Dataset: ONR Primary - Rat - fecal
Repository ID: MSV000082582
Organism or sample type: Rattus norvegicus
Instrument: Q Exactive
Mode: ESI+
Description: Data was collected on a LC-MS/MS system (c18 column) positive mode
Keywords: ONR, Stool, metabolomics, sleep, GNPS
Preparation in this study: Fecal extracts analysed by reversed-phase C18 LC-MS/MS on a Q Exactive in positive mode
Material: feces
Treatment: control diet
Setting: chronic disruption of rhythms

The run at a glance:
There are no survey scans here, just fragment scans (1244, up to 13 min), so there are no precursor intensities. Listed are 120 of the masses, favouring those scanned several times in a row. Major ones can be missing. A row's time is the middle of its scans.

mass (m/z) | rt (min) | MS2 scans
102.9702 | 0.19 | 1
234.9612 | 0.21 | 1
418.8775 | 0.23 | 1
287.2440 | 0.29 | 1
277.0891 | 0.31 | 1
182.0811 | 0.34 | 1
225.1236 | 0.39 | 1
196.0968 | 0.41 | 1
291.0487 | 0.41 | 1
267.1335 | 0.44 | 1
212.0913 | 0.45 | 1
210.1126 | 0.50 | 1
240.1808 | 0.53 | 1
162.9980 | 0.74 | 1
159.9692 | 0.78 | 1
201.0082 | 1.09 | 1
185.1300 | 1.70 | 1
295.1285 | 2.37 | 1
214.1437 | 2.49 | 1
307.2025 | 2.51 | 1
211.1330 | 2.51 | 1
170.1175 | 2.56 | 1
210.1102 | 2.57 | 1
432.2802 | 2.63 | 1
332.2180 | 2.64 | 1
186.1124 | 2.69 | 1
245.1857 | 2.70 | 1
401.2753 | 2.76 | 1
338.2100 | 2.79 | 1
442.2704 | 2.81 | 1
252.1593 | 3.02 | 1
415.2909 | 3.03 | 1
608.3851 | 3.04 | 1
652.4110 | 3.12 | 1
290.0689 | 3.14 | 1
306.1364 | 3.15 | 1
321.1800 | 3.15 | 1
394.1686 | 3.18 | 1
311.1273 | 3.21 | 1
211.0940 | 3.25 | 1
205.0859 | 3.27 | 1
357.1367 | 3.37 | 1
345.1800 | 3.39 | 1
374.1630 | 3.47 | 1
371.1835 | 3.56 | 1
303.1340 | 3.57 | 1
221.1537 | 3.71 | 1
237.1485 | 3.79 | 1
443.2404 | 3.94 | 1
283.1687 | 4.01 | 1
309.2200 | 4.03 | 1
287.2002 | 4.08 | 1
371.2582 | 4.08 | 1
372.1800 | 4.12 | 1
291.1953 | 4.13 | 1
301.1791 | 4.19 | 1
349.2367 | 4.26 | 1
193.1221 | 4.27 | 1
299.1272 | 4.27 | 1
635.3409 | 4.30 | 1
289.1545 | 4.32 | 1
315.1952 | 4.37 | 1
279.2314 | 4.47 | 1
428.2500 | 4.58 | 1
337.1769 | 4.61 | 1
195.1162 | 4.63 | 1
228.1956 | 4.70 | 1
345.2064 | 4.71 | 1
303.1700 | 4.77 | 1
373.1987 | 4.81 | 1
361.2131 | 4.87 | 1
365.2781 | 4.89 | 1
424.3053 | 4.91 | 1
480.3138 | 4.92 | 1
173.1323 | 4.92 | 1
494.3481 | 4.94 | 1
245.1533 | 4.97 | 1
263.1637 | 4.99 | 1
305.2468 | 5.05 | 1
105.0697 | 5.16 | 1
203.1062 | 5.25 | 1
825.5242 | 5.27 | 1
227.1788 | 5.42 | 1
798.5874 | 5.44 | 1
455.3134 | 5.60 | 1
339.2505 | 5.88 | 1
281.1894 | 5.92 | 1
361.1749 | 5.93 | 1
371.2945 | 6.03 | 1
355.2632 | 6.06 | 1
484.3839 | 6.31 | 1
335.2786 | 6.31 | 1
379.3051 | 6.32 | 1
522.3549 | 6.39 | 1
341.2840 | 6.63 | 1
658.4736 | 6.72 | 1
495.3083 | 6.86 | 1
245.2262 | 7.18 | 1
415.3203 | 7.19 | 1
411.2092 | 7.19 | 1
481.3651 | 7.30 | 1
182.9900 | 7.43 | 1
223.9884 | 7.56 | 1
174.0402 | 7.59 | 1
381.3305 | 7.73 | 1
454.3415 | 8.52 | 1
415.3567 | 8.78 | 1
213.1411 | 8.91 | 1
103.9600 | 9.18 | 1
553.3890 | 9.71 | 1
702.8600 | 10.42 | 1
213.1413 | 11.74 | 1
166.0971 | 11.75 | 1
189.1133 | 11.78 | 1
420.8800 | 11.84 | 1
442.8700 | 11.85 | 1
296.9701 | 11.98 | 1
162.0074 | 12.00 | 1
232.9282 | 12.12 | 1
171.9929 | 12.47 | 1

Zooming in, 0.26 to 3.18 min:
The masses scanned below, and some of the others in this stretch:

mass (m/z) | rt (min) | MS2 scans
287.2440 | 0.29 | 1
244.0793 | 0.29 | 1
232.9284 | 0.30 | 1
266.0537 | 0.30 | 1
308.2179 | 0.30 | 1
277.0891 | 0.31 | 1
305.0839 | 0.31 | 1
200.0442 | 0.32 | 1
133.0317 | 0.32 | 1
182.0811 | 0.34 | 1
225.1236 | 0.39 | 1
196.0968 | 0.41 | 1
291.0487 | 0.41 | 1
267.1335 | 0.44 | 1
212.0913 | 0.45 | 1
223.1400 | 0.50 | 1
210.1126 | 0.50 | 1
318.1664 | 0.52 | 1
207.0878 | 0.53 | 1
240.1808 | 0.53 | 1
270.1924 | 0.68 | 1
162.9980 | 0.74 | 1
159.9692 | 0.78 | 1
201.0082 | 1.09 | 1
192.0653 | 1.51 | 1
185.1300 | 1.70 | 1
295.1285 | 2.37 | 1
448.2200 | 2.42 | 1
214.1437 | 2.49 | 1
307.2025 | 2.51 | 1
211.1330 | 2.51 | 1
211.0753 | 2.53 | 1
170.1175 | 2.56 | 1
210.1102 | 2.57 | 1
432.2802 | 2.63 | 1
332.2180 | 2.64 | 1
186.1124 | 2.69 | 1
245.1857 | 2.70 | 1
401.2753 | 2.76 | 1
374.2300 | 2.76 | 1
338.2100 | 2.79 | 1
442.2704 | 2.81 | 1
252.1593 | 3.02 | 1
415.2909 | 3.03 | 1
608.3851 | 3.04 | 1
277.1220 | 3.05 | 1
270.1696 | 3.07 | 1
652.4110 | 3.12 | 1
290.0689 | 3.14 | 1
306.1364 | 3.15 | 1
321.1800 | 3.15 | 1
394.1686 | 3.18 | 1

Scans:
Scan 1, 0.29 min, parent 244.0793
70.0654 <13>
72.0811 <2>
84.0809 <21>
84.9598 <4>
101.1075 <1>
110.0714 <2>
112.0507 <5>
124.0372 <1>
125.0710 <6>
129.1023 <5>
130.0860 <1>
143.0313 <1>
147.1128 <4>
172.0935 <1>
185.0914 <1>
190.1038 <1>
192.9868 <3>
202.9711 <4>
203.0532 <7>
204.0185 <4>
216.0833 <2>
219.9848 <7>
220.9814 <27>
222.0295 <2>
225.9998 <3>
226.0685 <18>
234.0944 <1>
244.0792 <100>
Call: C8H15NNaO6+; most likely C8H15NO6 as [M+Na]+. No structure assigned.

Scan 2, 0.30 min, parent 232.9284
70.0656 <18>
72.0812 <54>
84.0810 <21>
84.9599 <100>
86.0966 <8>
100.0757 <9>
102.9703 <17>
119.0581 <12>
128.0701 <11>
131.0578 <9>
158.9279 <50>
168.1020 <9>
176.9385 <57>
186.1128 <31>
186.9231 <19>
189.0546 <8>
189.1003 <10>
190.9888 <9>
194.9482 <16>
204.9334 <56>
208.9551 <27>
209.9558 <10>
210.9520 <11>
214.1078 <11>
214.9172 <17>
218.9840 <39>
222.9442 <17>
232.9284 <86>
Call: Precursor loses H2O to 214.9172, CO to 204.9334, CH2O2 to 186.9231, C2H2O3 to 158.9279.

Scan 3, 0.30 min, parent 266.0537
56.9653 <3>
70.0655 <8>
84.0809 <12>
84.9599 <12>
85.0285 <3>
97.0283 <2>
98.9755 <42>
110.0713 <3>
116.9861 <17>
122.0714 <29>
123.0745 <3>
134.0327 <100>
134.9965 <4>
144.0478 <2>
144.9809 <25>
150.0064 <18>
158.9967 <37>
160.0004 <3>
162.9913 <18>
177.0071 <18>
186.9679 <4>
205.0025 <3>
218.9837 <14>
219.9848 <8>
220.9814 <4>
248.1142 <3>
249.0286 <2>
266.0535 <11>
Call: C9H13KN3O4+; most likely C9H13N3O4 as [M+K]+. No structure assigned.
Peak assignments: 70.0655 = C4H8N+ | 84.0809 = C5H10N+ | 116.9861 = C4H2KN2+ | 122.0714 = C6H8N3+ | 134.9965 = C4H4KN2O+ | 150.0064 = C4H5KN3O+ | 162.9913 = C5H4KN2O2+ | 177.0071 = C6H6KN2O2+ (C3H7NO2 lost) | 266.0535 = C9H13KN3O4+ (precursor)
Candidates for C9H13N3O4 [M+K]+, with the chance of each: Deoxycytidine, N=c1ccn(C2CC(O)C(CO)O2)c(O)n1 (0.28) | other (0.72)

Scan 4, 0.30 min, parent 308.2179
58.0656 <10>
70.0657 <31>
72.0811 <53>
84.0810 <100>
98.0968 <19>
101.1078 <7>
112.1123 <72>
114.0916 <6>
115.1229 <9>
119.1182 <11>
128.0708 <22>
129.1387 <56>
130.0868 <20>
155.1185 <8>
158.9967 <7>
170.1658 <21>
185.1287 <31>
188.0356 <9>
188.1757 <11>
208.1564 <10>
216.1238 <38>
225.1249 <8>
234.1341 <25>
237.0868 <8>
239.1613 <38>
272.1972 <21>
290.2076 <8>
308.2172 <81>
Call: Ion formula probably C13H30N3O5+.
Peak assignments: 58.0656 = C3H8N+ | 70.0657 = C4H8N+ | 72.0811 = C4H10N+ | 84.0810 = C5H10N+ | 98.0968 = C6H12N+ | 101.1078 = C5H13N2+ | 112.1123 = C7H14N+ | 114.0916 = C6H12NO+ | 115.1229 = C6H15N2+ | 119.1182 = C5H15N2O+ | 128.0708 = C6H10NO2+ | 129.1387 = C7H17N2+ | 130.0868 = C6H12NO2+ | 155.1185 = C8H15N2O+ | 170.1658 = C9H20N3+ | 188.1757 = C9H22N3O+ | 208.1564 = C12H20N2O+• | 216.1238 = C10H18NO4+ | 234.1341 = C10H20NO5+ (C3H10N2 lost) | 239.1613 = C9H23N2O5+ (C4H7N lost) | 272.1972 = C13H26N3O3+ (2 H2O lost) | 290.2076 = C13H28N3O4+ (H2O lost) | 308.2172 = C13H30N3O5+ (precursor)

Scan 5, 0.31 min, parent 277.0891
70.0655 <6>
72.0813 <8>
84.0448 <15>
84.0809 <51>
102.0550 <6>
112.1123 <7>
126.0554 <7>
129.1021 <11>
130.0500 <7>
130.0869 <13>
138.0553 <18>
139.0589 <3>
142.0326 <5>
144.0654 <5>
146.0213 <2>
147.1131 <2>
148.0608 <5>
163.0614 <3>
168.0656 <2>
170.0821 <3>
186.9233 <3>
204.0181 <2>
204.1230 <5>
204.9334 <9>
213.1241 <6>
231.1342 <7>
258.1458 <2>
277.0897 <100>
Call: Small ions: 148.0608 C5H10NO4+, 144.0654 C6H10NO3+, 138.0553 C7H8NO2+, 130.0500 C5H8NO3+, 102.0550 C4H8NO2+, 84.0809 C5H10N+, 72.0813 C4H10N+, 70.0655 C4H8N+. Commonly read as 84.0809 (lysine or pipecolate immonium), though other structures fit.

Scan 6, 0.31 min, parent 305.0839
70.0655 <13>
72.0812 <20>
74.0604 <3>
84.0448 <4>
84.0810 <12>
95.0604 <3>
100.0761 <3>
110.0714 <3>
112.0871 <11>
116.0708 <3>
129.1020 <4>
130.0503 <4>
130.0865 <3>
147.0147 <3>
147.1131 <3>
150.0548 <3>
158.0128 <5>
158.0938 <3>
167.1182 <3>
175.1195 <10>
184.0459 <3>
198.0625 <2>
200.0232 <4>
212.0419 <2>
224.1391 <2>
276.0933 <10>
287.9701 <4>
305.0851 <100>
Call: Small ions: 130.0865 C6H12NO2+, 112.0871 C5H10N3+, 110.0714 C5H8N3+, 100.0761 C5H10NO+, 95.0604 C5H7N2+, 84.0810 C5H10N+, 84.0448 C4H6NO+, 74.0604 C3H8NO+, 72.0812 C4H10N+, 70.0655 C4H8N+. Commonly read as 84.0810 (lysine or pipecolate immonium), 84.0448 (glutamate or glutamine fragment), 70.0655 (proline immonium), though other structures fit.

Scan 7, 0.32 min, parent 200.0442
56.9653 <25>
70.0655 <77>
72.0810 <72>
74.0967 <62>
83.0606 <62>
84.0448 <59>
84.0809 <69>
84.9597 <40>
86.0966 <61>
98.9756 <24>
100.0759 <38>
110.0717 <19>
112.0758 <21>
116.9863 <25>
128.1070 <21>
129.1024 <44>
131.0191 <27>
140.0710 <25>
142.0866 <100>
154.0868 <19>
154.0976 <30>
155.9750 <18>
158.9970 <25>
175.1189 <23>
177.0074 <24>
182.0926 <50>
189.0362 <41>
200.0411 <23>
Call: Small ions: 84.0448 C4H6NO+. Commonly read as 84.0448 (glutamate or glutamine fragment), though other structures fit.

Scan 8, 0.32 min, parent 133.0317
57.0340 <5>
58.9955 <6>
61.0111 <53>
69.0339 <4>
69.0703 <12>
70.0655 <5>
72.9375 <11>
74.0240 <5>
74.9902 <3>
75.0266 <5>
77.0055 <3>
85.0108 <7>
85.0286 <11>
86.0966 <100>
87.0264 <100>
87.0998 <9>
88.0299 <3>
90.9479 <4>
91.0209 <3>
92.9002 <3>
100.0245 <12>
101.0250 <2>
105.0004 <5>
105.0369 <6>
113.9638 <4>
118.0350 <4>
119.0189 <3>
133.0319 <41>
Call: Precursor loses CH2O2 to 87.0264, CH4S to 85.0286. Small ions: 85.0286 C4H5O2+, 69.0703 C5H9+, 57.0340 C3H5O+.

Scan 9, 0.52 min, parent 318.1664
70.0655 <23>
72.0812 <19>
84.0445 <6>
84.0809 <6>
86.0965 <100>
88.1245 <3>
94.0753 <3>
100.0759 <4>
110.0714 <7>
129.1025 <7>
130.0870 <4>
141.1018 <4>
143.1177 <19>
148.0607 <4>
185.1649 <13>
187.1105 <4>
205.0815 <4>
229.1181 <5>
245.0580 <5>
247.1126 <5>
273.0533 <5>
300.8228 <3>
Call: C13H24N3O6+; most likely C13H23N3O6 as [M+H]+. No structure assigned. Likely class: Polypeptides.
Peak assignments: 70.0655 = C4H8N+ | 72.0812 = C4H10N+ | 84.0445 = C4H6NO+ | 84.0809 = C5H10N+ | 86.0965 = C5H12N+ | 100.0759 = C5H10NO+ | 110.0714 = C5H8N3+ | 129.1025 = C6H13N2O+ | 130.0870 = C6H12NO2+ | 143.1177 = C7H15N2O+ | 148.0607 = C5H10NO4+ | 185.1649 = C10H21N2O+ | 229.1181 = C10H17N2O4+ (C3H7NO2 lost)

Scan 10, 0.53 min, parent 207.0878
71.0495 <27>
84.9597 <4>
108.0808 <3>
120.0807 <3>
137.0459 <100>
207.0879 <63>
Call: C9H11N4O2+; most likely C9H10N4O2 as [M+H]+. No structure assigned. Likely class: Imidazopyrimidines.
Peak assignments: 71.0495 = C4H7O+ | 137.0459 = C5H5N4O+ (C4H6O lost) | 207.0879 = C9H11N4O2+ (precursor)
Candidates for C9H10N4O2 [M+H]+, with the chance of each: CC(=O)CCn1cnc2c(=O)[nH]cnc21 (in silico) (0.13) | CC(=O)CCn1cnc2nc[nH]c(=O)c21 (in silico) (0.07) | 9-(oxolan-2-yl)-1H-purin-6-one, O=c1[nH]cnc2c1ncn2C1CCCO1 (0.04) | other (0.76)

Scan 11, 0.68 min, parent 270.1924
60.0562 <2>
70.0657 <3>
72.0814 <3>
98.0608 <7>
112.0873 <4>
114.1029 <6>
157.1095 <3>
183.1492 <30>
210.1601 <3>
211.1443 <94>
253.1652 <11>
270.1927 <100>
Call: C12H24N5O2+; most likely C12H23N5O2 as [M+H]+. No structure assigned. Likely class: Carboxylic acids and derivatives.
Peak assignments: 98.0608 = C5H8NO+ | 114.1029 = C5H12N3+ | 183.1492 = C10H19N2O+ (C2H5N3O lost) | 211.1443 = C11H19N2O2+ (CH5N3 lost) | 253.1652 = C12H21N4O2+ (NH3 lost) | 270.1927 = C12H24N5O2+ (precursor)
Candidates for C12H23N5O2 [M+H]+, with the chance of each: cyclo(L-Leu-Arg), CC(C)CC1NC(=O)C(CCCNC(=N)N)NC1=O (0.44) | CCC(C)C1NC(=O)C(CCCNC(=N)N)NC1=O (in silico) (0.07) | other (0.49)

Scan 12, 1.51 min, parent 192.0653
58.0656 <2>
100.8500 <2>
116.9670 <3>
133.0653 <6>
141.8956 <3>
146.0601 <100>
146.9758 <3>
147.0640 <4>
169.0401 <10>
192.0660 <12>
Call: C10H10NO3+; most likely C10H9NO3 as [M+H]+. No structure assigned.
Peak assignments: 133.0653 = C9H9O+ (CHNO2 lost) | 146.0601 = C9H8NO+ (CH2O2 lost) | 192.0660 = C10H10NO3+ (precursor)
Candidates for C10H9NO3 [M+H]+, with the chance of each: (2-oxo-2,3-dihydro-1H-indol-3-yl)acetic acid, O=C(O)CC1C(O)=Nc2ccccc21 (0.22) | 3-oxo-2,4-dihydro-1H-quinoline-2-carboxylic acid, O=C(O)C1Nc2ccccc2CC1=O (0.06) | 2-oxo-1,2,3,4-tetrahydroquinoline-4-carboxylic acid, O=C(O)C1CC(O)=Nc2ccccc21 (0.03) | 5-hydroxyindole-3-acetic acid, O=C(O)Cc1c[nH]c2ccc(O)cc12 (0.03) | other (0.66)

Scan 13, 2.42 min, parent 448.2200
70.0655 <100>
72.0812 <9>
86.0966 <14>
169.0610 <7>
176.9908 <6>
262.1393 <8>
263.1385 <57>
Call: C21H30N5O6+; most likely C21H29N5O6 as [M+H]+. No structure assigned. Likely class: Polypeptides.
Peak assignments: 70.0655 = C4H8N+ | 72.0812 = C4H10N+ | 86.0966 = C5H12N+ | 169.0610 = C7H9N2O3+ | 262.1393 = C10H20N3O5+ | 263.1385 = C14H19N2O3+
Candidates for C21H29N5O6 [M+H]+, with the chance of each: CC(NC(=O)C(N)CC(N)=O)C(=O)N1CCCC1C(=O)NC(Cc1ccccc1)C(=O)O (in silico) (0.13) | NCC(=O)NC(CCC(N)=O)C(=O)N1CCCC1C(=O)NC(Cc1ccccc1)C(=O)O (0.10) | other (0.77)

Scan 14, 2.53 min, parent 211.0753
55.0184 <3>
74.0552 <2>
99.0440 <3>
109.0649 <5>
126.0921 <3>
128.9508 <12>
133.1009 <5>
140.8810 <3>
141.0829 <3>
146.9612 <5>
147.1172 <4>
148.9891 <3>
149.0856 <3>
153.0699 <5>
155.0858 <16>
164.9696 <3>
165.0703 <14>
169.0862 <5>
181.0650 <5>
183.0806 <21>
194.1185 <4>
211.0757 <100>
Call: Ion formula C14H11O2+; adduct and structure open.
Peak assignments: 55.0184 = C3H3O+ | 153.0699 = C12H9+ (C2H2O2 lost) | 155.0858 = C12H11+ (C2O2 lost) | 165.0703 = C13H9+ (CH2O2 lost) | 181.0650 = C13H9O+ (CH2O lost) | 183.0806 = C13H11O+ (CO lost) | 211.0757 = C14H11O2+ (precursor)

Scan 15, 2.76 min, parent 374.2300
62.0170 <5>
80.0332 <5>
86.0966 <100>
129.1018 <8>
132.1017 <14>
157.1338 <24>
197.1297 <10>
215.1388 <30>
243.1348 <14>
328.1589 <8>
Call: C17H32N3O6+; most likely C17H31N3O6 as [M+H]+. No structure assigned.
Peak assignments: 86.0966 = C5H12N+ | 129.1018 = C6H13N2O+ | 132.1017 = C6H14NO2+ | 157.1338 = C8H17N2O+ | 215.1388 = C10H19N2O3+ | 243.1348 = C11H19N2O4+

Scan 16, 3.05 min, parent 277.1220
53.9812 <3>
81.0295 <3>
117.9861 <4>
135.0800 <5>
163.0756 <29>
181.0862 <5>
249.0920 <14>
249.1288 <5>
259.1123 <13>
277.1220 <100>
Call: Ion formula probably C19H17O2+.
Peak assignments: 135.0800 = C9H11O+ | 163.0756 = C10H11O2+ | 249.0920 = C17H13O2+ (C2H4 lost) | 249.1288 = C18H17O+ (CO lost) | 259.1123 = C19H15O+ (H2O lost) | 277.1220 = C19H17O2+ (precursor)

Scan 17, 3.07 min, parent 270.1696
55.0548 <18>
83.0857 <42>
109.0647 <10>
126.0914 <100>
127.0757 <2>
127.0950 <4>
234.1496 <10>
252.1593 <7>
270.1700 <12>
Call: C14H24NO4+; most likely C14H23NO4 as [M+H]+. No structure assigned.
Peak assignments: 55.0548 = C4H7+ | 83.0857 = C6H11+ | 109.0647 = C7H9O+ | 126.0914 = C7H12NO+ | 234.1496 = C14H20NO2+ (2 H2O lost) | 252.1593 = C14H22NO3+ (H2O lost) | 270.1700 = C14H24NO4+ (precursor)

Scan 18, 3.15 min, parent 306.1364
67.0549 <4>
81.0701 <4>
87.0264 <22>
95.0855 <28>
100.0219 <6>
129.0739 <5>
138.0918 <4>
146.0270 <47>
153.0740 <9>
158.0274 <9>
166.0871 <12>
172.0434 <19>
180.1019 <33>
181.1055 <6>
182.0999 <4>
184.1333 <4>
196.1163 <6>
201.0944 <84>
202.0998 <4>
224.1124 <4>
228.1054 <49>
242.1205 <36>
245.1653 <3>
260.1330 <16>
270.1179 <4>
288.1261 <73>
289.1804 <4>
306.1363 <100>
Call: C13H24NO5S+; most likely C13H23NO5S as [M+H]+. No structure assigned. Likely class: Carboxylic acids and derivatives.
Peak assignments: 67.0549 = C5H7+ | 81.0701 = C6H9+ | 87.0264 = C4H7S+ | 95.0855 = C7H11+ | 100.0219 = C4H6NS+ | 129.0739 = C7H13S+ | 138.0918 = C8H12NO+ | 146.0270 = C5H8NO2S+ | 153.0740 = C9H13S+ | 158.0274 = C6H8NO2S+ | 166.0871 = C9H12NO2+ | 172.0434 = C7H10NO2S+ | 180.1019 = C10H14NO2+ | 182.0999 = C10H16NS+ | 184.1333 = C10H18NO2+ | 196.1163 = C11H18NS+ | 201.0944 = C10H17O2S+ | 228.1054 = C11H18NO2S+ (C2H6O3 lost) | 242.1205 = C12H20NO2S+ (CH2O2 + H2O lost) | 260.1330 = C12H22NO3S+ (CH2O2 lost) | 288.1261 = C13H22NO4S+ (H2O lost) | 306.1363 = C13H24NO5S+ (precursor)

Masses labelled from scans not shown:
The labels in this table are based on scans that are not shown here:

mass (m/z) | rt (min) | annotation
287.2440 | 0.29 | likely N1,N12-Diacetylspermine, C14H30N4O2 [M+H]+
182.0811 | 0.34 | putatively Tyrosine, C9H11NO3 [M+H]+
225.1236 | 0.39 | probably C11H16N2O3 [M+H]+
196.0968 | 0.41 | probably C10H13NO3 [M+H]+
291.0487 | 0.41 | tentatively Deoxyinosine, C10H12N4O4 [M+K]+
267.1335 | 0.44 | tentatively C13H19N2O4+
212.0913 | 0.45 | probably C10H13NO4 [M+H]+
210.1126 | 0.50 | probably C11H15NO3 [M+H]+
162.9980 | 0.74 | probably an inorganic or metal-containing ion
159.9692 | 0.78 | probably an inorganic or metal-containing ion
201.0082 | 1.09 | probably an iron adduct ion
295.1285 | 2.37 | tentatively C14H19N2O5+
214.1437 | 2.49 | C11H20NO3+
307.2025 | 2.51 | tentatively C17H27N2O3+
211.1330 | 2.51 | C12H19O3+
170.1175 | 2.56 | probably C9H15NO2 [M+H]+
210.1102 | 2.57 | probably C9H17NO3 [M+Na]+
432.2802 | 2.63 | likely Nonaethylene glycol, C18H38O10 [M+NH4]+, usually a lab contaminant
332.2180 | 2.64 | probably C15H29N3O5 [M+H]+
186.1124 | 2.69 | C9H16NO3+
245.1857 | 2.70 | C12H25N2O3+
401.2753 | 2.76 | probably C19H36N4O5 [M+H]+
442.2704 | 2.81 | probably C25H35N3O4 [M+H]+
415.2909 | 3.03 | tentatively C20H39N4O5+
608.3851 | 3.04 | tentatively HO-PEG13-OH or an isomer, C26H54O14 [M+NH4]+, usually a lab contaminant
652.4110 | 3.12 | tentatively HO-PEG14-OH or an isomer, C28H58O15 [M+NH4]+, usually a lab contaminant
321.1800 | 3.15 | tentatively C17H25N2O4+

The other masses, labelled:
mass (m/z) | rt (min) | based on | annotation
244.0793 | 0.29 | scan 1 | probably C8H15NO6 [M+Na]+
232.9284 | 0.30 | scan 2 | not assigned
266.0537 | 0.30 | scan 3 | probably C9H13N3O4 [M+K]+
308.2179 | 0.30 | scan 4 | tentatively C13H30N3O5+
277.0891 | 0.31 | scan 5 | not assigned
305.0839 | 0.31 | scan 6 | not assigned
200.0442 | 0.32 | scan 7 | not assigned
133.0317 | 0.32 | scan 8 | not assigned
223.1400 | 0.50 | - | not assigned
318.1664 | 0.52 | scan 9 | probably C13H23N3O6 [M+H]+
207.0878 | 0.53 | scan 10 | probably C9H10N4O2 [M+H]+
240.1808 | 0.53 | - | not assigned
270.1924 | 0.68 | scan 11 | probably C12H23N5O2 [M+H]+
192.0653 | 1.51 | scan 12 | probably C10H9NO3 [M+H]+
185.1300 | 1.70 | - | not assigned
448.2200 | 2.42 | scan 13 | probably C21H29N5O6 [M+H]+
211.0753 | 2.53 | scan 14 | C14H11O2+
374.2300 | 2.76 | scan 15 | probably C17H31N3O6 [M+H]+
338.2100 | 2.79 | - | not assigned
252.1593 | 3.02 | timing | probably [M+H-H2O]+ of the molecule that gives 270.1696 (C14H23NO4)
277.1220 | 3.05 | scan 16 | tentatively C19H17O2+
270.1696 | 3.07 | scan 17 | probably C14H23NO4 [M+H]+
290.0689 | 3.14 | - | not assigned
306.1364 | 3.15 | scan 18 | probably C13H23NO5S [M+H]+
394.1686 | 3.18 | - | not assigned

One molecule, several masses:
- At 3.07 min, 2 masses probably come from one molecule, C14H23NO4: 270.1696 [M+H]+ and 252.1593 [M+H-H2O]+.